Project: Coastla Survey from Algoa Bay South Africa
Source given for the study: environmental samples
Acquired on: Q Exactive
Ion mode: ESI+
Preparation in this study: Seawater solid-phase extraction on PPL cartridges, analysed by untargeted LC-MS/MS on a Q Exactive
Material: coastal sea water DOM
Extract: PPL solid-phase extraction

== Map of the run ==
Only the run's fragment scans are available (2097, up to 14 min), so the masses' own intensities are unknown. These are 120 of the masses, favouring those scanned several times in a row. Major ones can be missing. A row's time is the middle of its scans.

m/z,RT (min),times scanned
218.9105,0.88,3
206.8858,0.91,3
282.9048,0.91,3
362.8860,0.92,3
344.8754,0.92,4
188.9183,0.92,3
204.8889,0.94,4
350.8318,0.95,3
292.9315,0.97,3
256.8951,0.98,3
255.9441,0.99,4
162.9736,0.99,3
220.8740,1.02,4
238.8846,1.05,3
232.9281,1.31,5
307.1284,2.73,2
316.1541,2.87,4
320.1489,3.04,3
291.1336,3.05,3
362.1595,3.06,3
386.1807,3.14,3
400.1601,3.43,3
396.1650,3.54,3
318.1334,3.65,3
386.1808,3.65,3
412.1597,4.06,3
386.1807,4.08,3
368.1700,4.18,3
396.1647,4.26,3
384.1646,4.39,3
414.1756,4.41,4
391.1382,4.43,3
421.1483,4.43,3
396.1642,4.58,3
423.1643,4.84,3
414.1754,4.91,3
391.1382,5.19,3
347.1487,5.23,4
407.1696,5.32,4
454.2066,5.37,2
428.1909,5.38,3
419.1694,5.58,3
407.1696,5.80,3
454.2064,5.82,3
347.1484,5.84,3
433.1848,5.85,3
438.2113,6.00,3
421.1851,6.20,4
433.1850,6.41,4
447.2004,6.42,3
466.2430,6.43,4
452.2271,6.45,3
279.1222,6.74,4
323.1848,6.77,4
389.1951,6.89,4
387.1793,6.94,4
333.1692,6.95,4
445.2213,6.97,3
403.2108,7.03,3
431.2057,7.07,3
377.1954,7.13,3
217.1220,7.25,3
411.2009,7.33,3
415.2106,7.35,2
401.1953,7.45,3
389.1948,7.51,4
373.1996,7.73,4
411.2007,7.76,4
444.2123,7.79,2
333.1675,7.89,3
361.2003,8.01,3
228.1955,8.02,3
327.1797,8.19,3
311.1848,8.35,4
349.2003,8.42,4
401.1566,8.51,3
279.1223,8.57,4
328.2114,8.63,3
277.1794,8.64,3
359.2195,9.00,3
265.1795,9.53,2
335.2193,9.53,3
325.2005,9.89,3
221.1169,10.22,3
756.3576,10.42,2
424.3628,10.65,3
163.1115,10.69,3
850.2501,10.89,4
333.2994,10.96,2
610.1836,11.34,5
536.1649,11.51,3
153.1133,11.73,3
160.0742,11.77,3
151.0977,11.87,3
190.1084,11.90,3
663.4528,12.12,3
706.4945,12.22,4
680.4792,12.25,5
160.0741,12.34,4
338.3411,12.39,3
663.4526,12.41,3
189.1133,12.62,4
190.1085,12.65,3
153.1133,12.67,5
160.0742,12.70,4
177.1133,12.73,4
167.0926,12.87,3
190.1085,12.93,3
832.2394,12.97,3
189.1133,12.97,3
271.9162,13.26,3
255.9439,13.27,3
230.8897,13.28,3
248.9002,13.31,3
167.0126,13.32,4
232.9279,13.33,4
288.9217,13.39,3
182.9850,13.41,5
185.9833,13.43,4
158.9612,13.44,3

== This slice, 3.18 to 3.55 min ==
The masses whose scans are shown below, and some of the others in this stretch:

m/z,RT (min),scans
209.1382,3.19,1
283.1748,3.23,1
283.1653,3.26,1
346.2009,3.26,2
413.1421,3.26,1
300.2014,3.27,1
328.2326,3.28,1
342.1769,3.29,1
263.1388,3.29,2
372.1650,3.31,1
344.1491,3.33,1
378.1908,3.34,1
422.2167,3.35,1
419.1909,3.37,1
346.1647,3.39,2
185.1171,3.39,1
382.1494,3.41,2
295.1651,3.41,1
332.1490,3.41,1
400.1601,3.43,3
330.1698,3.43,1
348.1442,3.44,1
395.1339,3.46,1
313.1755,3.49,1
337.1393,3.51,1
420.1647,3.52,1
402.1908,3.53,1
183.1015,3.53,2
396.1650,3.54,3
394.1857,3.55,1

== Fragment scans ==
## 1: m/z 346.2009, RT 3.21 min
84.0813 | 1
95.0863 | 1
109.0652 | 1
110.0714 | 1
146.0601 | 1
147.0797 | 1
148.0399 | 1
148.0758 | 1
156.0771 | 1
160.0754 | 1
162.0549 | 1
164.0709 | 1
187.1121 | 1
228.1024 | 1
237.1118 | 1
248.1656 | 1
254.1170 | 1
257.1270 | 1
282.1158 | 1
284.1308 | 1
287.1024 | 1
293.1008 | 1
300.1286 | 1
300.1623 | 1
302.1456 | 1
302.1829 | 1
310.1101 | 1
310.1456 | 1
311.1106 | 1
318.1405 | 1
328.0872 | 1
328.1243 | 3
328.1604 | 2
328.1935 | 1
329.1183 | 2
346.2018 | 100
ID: Tentative composition C20H28NO4+.

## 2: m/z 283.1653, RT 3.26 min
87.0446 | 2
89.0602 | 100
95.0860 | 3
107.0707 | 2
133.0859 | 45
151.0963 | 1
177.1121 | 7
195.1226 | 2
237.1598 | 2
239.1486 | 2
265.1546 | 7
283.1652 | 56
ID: Tentative composition C14H23N2O4+. This ion alone may not settle the call.
Annotated peaks: 283.1652 precursor; 265.1546 C14H21N2O3+ (loss of H2O)

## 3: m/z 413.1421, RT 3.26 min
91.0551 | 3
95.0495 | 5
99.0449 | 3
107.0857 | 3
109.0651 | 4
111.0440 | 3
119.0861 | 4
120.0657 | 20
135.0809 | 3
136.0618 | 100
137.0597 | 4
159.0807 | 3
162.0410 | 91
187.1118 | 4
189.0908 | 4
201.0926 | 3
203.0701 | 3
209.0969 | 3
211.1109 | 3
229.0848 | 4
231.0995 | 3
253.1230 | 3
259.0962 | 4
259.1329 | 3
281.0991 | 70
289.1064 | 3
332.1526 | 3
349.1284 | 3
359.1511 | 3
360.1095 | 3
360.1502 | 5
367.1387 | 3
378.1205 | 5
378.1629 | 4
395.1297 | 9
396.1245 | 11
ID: [M+H]+ of C15H20N6O8, probably N6-Threonylcarbamoyladenosine, CC(O)C(NC(=O)Nc1ncnc2c1ncn2C1OC(CO)C(O)C1O)C(=O)O. Class: Purine nucleosides.
Annotated peaks: 162.0410 C6H4N5O+; 136.0618 C5H6N5+ protonated adenine; 120.0657 C4H10NO3+ from *NC(C(=O)O)C(C)O; 95.0495 C6H7O+
Chance of each structure for C15H20N6O8 [M+H]+: N6-Threonylcarbamoyladenosine, CC(O)C(NC(=O)Nc1ncnc2c1ncn2C1OC(CO)C(O)C1O)C(=O)O 0.73; other 0.27

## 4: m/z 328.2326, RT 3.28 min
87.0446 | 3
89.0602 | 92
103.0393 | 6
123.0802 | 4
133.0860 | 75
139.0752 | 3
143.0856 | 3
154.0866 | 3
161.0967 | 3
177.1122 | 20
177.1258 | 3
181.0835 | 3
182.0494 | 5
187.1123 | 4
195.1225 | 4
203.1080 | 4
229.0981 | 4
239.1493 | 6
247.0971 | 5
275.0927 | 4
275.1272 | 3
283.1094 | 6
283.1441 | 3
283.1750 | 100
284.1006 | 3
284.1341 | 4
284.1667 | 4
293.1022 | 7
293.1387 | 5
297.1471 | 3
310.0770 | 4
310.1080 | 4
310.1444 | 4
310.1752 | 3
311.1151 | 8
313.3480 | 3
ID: Likely formula C14H30O7 ([M+NH4]+, ion C14H34NO7+). Class: Organooxygen compounds.
Annotated peaks: 283.1750 C12H27O7+ (loss of C2H7N); 239.1493 C10H23O6+ (loss of C4H11NO); 195.1225 C8H19O5+; 177.1122 C8H17O4+; 103.0393 C4H7O3+; 89.0602 C4H9O2+

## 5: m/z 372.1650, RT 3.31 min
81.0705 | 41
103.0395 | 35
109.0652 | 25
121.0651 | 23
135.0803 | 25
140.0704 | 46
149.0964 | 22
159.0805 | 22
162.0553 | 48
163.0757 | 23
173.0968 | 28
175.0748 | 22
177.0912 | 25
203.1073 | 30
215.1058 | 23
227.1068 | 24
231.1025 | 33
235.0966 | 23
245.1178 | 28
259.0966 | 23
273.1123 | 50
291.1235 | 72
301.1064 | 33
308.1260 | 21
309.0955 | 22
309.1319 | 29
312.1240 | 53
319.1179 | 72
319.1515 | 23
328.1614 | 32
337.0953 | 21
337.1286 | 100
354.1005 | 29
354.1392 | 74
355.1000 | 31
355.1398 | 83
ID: The ion is C17H26NO8+.
Annotated peaks: 355.1398 C17H23O8+ (loss of NH3); 337.1286 C17H21O7+ (loss of H2O + NH3); 319.1179 C17H19O6+ (loss of 2 H2O + NH3); 308.1260 C16H20O6+•; 291.1235 C16H19O5+; 273.1123 C16H17O4+; 259.0966 C15H15O4+; 245.1178 C15H17O3+; 235.0966 C13H15O4+; 231.1025 C14H15O3+; 227.1068 C15H15O2+; 203.1073 C13H15O2+; 177.0912 C11H13O2+; 175.0748 C11H11O2+; 173.0968 C12H13O+; 163.0757 C10H11O2+; 162.0553 C9H8NO2+; 159.0805 C11H11O+; 149.0964 C10H13O+; 121.0651 C8H9O+; 109.0652 C7H9O+; 103.0395 C4H7O3+; 81.0705 C6H9+

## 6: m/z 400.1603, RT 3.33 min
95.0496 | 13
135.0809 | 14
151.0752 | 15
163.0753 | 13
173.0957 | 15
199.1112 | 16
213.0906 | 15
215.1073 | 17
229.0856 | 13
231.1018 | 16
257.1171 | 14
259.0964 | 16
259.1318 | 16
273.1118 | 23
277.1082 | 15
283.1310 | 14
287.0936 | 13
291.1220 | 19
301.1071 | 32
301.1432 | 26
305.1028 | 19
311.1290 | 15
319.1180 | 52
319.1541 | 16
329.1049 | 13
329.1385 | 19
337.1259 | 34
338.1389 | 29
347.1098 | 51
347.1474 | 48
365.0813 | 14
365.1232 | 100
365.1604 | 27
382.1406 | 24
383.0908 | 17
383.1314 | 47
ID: Tentative composition C18H26NO9+. This ion alone may not settle the call.
Annotated peaks: 365.1232 C18H21O8+ (loss of H2O + NH3); 319.1180 C17H19O6+; 305.1028 C16H17O6+; 301.1071 C17H17O5+; 277.1082 C15H17O5+; 273.1118 C16H17O4+; 259.0964 C15H15O4+; 257.1171 C16H17O3+; 231.1018 C14H15O3+; 215.1073 C14H15O2+; 213.0906 C14H13O2+; 199.1112 C14H15O+; 173.0957 C12H13O+; 163.0753 C10H11O2+; 151.0752 C9H11O2+; 95.0496 C6H7O+

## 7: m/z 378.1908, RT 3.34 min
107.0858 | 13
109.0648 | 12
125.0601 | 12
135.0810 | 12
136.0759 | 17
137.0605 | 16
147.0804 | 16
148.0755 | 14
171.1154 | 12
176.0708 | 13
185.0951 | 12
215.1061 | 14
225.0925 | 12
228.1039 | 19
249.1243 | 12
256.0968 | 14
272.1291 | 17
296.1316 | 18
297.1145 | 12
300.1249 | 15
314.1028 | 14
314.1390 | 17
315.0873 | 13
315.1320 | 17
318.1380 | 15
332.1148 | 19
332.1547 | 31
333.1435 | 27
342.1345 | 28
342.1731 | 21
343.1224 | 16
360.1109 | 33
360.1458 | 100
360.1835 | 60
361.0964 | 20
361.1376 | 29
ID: Low-mass fragments fit 137.0605 C8H9O2+, 136.0759 C8H10NO+, 125.0601 C7H9O2+, 109.0648 C7H9O+, 107.0858 C8H11+. No confident formula. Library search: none.

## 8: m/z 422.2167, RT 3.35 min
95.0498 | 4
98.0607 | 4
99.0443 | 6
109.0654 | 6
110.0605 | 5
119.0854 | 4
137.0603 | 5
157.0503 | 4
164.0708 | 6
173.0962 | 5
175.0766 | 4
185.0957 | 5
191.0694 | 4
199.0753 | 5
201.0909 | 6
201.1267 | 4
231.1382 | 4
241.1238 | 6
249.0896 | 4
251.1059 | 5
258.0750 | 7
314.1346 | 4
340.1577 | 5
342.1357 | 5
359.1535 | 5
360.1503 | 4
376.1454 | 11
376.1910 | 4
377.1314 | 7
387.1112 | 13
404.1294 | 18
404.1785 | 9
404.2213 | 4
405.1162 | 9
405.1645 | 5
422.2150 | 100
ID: Low-mass fragments fit 137.0603 C8H9O2+, 119.0854 C9H11+, 110.0605 C6H8NO+, 109.0654 C7H9O+, 99.0443 C5H7O2+, 98.0607 C5H8NO+, 95.0498 C6H7O+. No confident formula. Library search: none.

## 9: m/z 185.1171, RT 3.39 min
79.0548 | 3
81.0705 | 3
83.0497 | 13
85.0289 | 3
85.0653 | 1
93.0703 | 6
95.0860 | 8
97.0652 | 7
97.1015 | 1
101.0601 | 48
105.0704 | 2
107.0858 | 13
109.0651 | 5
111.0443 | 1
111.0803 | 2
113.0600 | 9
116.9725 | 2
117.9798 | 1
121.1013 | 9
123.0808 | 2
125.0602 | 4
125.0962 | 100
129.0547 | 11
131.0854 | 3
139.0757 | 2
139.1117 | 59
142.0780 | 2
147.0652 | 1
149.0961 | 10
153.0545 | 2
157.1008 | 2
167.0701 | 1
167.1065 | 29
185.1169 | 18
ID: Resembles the [M+H-H2O]+ spectrum of 3-hydroxy-4-decenoic acid (CCCCCC=CC(O)CC(=O)O, m/z 169.1223); the precursor differs by +O. Ion formula C10H17O3+. The formula is firmer than the structure.
Annotated peaks: 185.1169 precursor; 167.1065 C10H15O2+ (loss of H2O); 149.0961 C10H13O+ (loss of 2 H2O); 139.1117 C9H15O+ (loss of CH2O2); 139.0757 C8H11O2+ (loss of C2H6O); 131.0854 C10H11+ (loss of 3 H2O); 129.0547 C6H9O3+ (loss of C4H8); 125.0962 C8H13O+ (loss of C2H4O2); 125.0602 C7H9O2+ (loss of C3H8O); 123.0808 C8H11O+ (loss of C2H6O2); 113.0600 C6H9O2+ (loss of C4H8O); 111.0803 C7H11O+ (loss of C3H6O2); 111.0443 C6H7O2+ (loss of C4H10O); 109.0651 C7H9O+ (loss of C3H8O2); 107.0858 C8H11+ (loss of C2H6O3); 105.0704 C8H9+; 101.0601 C5H9O2+ (loss of C5H8O); 97.0652 C6H9O+ (loss of C4H8O2); 95.0860 C7H11+ (loss of C3H6O3); 93.0703 C7H9+ (loss of C3H8O3); 85.0653 C5H9O+; 85.0289 C4H5O2+; 83.0497 C5H7O+; 81.0705 C6H9+; 79.0548 C6H7+

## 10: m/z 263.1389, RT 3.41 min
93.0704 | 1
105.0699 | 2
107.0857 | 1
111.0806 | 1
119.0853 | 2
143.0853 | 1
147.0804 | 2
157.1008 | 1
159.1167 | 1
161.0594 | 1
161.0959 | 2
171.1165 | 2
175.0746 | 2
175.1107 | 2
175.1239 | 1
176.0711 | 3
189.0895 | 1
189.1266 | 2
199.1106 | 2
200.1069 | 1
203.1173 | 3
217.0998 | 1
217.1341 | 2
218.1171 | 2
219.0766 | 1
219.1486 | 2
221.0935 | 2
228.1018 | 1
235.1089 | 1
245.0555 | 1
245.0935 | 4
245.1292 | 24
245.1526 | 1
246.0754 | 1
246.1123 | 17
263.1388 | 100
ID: Likely formula C14H18N2O3 ([M+H]+, ion C14H19N2O3+).
Annotated peaks: 263.1388 precursor; 246.1123 C14H16NO3+ (loss of NH3); 245.1292 C14H17N2O2+ (loss of H2O); 235.1089 C12H15N2O3+ (loss of C2H4); 228.1018 C14H14NO2+ (loss of H2O + NH3); 219.1486 C13H19N2O+ (loss of CO2); 219.0766 C11H11N2O3+ (loss of C3H8); 218.1171 C13H16NO2+ (loss of CH3NO); 217.1341 C13H17N2O+ (loss of CH2O2); 203.1173 C12H15N2O+ (loss of C2H4O2); 200.1069 C13H14NO+ (loss of CH5NO2); 176.0711 C10H10NO2+ (loss of C4H9NO); 175.1239 C11H15N2+ (loss of C3H4O3); 171.1165 C13H15+ (loss of CH4N2O3); 161.0594 C10H9O2+; 159.1167 C12H15+; 157.1008 C12H13+; 147.0804 C10H11O+; 143.0853 C11H11+; 119.0853 C9H11+; 111.0806 C7H11O+; 107.0857 C8H11+; 105.0699 C8H9+; 93.0704 C7H9+

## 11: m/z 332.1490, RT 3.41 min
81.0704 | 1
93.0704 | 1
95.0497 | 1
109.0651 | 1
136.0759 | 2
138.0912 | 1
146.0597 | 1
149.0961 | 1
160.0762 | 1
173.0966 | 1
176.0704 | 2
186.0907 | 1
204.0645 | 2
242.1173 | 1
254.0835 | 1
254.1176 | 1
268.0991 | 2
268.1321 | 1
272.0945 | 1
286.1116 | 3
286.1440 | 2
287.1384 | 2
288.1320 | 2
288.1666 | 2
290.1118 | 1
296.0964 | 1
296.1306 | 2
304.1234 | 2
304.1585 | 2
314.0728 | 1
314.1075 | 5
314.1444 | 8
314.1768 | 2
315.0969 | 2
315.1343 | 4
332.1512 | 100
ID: Likely formula C18H21NO5 ([M+H]+, ion C18H22NO5+).

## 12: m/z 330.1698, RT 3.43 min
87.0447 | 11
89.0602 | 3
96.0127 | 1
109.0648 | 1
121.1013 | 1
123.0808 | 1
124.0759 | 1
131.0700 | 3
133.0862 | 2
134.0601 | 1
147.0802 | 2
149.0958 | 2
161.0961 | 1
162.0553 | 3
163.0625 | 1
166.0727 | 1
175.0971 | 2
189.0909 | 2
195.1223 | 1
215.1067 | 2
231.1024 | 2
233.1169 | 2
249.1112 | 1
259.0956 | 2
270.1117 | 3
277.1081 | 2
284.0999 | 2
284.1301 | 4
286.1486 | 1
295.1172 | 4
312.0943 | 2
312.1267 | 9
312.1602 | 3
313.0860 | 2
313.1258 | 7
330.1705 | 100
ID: Likely formula C19H23NO4 ([M+H]+, ion C19H24NO4+).
Annotated peaks: 330.1705 precursor; 312.1602 C19H22NO3+ (loss of H2O); 233.1169 C14H17O3+ (loss of C5H7NO); 231.1024 C14H15O3+ (loss of C5H9NO); 215.1067 C14H15O2+; 189.0909 C12H13O2+; 175.0971 C8H15O4+; 163.0625 C9H9NO2+•; 162.0553 C9H8NO2+; 149.0958 C10H13O+; 147.0802 C10H11O+; 134.0601 C8H8NO+; 131.0700 C6H11O3+; 124.0759 C7H10NO+; 123.0808 C8H11O+; 121.1013 C9H13+; 109.0648 C7H9O+; 87.0447 C4H7O2+

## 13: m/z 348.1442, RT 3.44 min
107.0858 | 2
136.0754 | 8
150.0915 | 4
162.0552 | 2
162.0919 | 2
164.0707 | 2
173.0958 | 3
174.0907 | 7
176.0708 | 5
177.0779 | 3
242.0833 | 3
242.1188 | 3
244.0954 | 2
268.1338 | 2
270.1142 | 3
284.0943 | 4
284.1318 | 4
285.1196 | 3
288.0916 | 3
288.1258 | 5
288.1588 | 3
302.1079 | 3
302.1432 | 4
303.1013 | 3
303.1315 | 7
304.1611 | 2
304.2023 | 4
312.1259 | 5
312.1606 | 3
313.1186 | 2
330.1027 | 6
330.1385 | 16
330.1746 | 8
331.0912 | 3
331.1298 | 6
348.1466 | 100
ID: Tentative composition C18H22NO6+.

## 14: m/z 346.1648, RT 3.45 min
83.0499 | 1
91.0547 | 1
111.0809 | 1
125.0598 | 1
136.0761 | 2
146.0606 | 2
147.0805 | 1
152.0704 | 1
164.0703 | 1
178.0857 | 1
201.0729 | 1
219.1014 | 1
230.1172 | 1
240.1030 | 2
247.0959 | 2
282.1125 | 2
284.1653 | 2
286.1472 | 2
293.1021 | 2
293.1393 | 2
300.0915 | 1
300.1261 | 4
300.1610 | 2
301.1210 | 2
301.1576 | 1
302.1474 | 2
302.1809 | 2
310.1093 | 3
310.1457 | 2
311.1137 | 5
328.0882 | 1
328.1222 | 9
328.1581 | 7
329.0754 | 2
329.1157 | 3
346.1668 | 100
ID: Tentative composition C19H24NO5+.

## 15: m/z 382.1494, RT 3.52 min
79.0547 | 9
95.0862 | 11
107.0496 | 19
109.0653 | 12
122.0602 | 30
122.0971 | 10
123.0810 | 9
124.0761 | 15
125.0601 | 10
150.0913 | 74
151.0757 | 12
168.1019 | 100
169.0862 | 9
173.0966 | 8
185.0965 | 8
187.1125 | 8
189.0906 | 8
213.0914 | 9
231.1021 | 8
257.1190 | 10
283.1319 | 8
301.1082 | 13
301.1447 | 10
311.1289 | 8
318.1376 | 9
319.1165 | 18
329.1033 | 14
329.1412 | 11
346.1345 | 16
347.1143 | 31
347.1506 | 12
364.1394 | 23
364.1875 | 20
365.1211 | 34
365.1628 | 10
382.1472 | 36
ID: Likely formula C18H23NO8 ([M+H]+, ion C18H24NO8+).
Annotated peaks: 382.1472 precursor; 364.1394 C18H22NO7+ (loss of H2O); 347.1143 C18H19O7+ (loss of H2O + NH3); 329.1033 C18H17O6+ (loss of 2 H2O + NH3); 301.1082 C17H17O5+; 231.1021 C14H15O3+; 213.0914 C14H13O2+; 189.0906 C12H13O2+; 187.1125 C13H15O+; 185.0965 C13H13O+; 173.0966 C12H13O+; 169.0862 C9H13O3+; 168.1019 C9H14NO2+; 151.0757 C9H11O2+; 150.0913 C9H12NO+; 125.0601 C7H9O2+; 124.0761 C7H10NO+; 123.0810 C8H11O+; 122.0971 C8H12N+; 122.0602 C7H8NO+; 109.0653 C7H9O+; 107.0496 C7H7O+; 95.0862 C7H11+; 79.0547 C6H7+

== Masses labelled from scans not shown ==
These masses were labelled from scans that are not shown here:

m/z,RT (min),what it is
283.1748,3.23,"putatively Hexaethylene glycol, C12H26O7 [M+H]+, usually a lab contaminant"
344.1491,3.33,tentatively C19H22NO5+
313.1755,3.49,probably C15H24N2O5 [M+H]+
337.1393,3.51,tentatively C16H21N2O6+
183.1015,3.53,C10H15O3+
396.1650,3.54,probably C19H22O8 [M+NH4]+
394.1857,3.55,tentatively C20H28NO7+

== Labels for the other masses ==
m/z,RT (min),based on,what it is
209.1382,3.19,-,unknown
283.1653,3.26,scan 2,tentatively C14H23N2O4+
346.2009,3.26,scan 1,tentatively C20H28NO4+
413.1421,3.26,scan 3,"likely N6-Threonylcarbamoyladenosine, C15H20N6O8 [M+H]+"
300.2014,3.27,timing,"probably [M+NH4]+ of the molecule that gives 283.1748 (putatively Hexaethylene glycol), usually a lab contaminant"
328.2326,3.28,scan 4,probably C14H30O7 [M+NH4]+
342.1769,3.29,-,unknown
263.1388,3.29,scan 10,probably C14H18N2O3 [M+H]+
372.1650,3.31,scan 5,C17H26NO8+
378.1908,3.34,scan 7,unknown
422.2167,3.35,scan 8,unknown
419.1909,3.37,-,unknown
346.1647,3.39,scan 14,tentatively C19H24NO5+
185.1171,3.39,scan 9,C10H17O3+
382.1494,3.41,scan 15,probably C18H23NO8 [M+H]+
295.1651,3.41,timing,probably [M+H-H2O]+ of the molecule that gives 313.1755 (C15H24N2O5)
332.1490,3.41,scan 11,probably C18H21NO5 [M+H]+
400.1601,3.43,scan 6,tentatively C18H26NO9+
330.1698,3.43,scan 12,probably C19H23NO4 [M+H]+
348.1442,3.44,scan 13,tentatively C18H22NO6+
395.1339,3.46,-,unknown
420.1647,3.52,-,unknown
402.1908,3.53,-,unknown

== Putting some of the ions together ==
- At 3.23 min, 2 masses probably come from one molecule, putatively Hexaethylene glycol (C12H26O7), usually a lab contaminant: 283.1748 [M+H]+ and 300.2014 [M+NH4]+.
- At 3.49 min, 2 masses probably come from one molecule, C15H24N2O5: 313.1755 [M+H]+ and 295.1651 [M+H-H2O]+.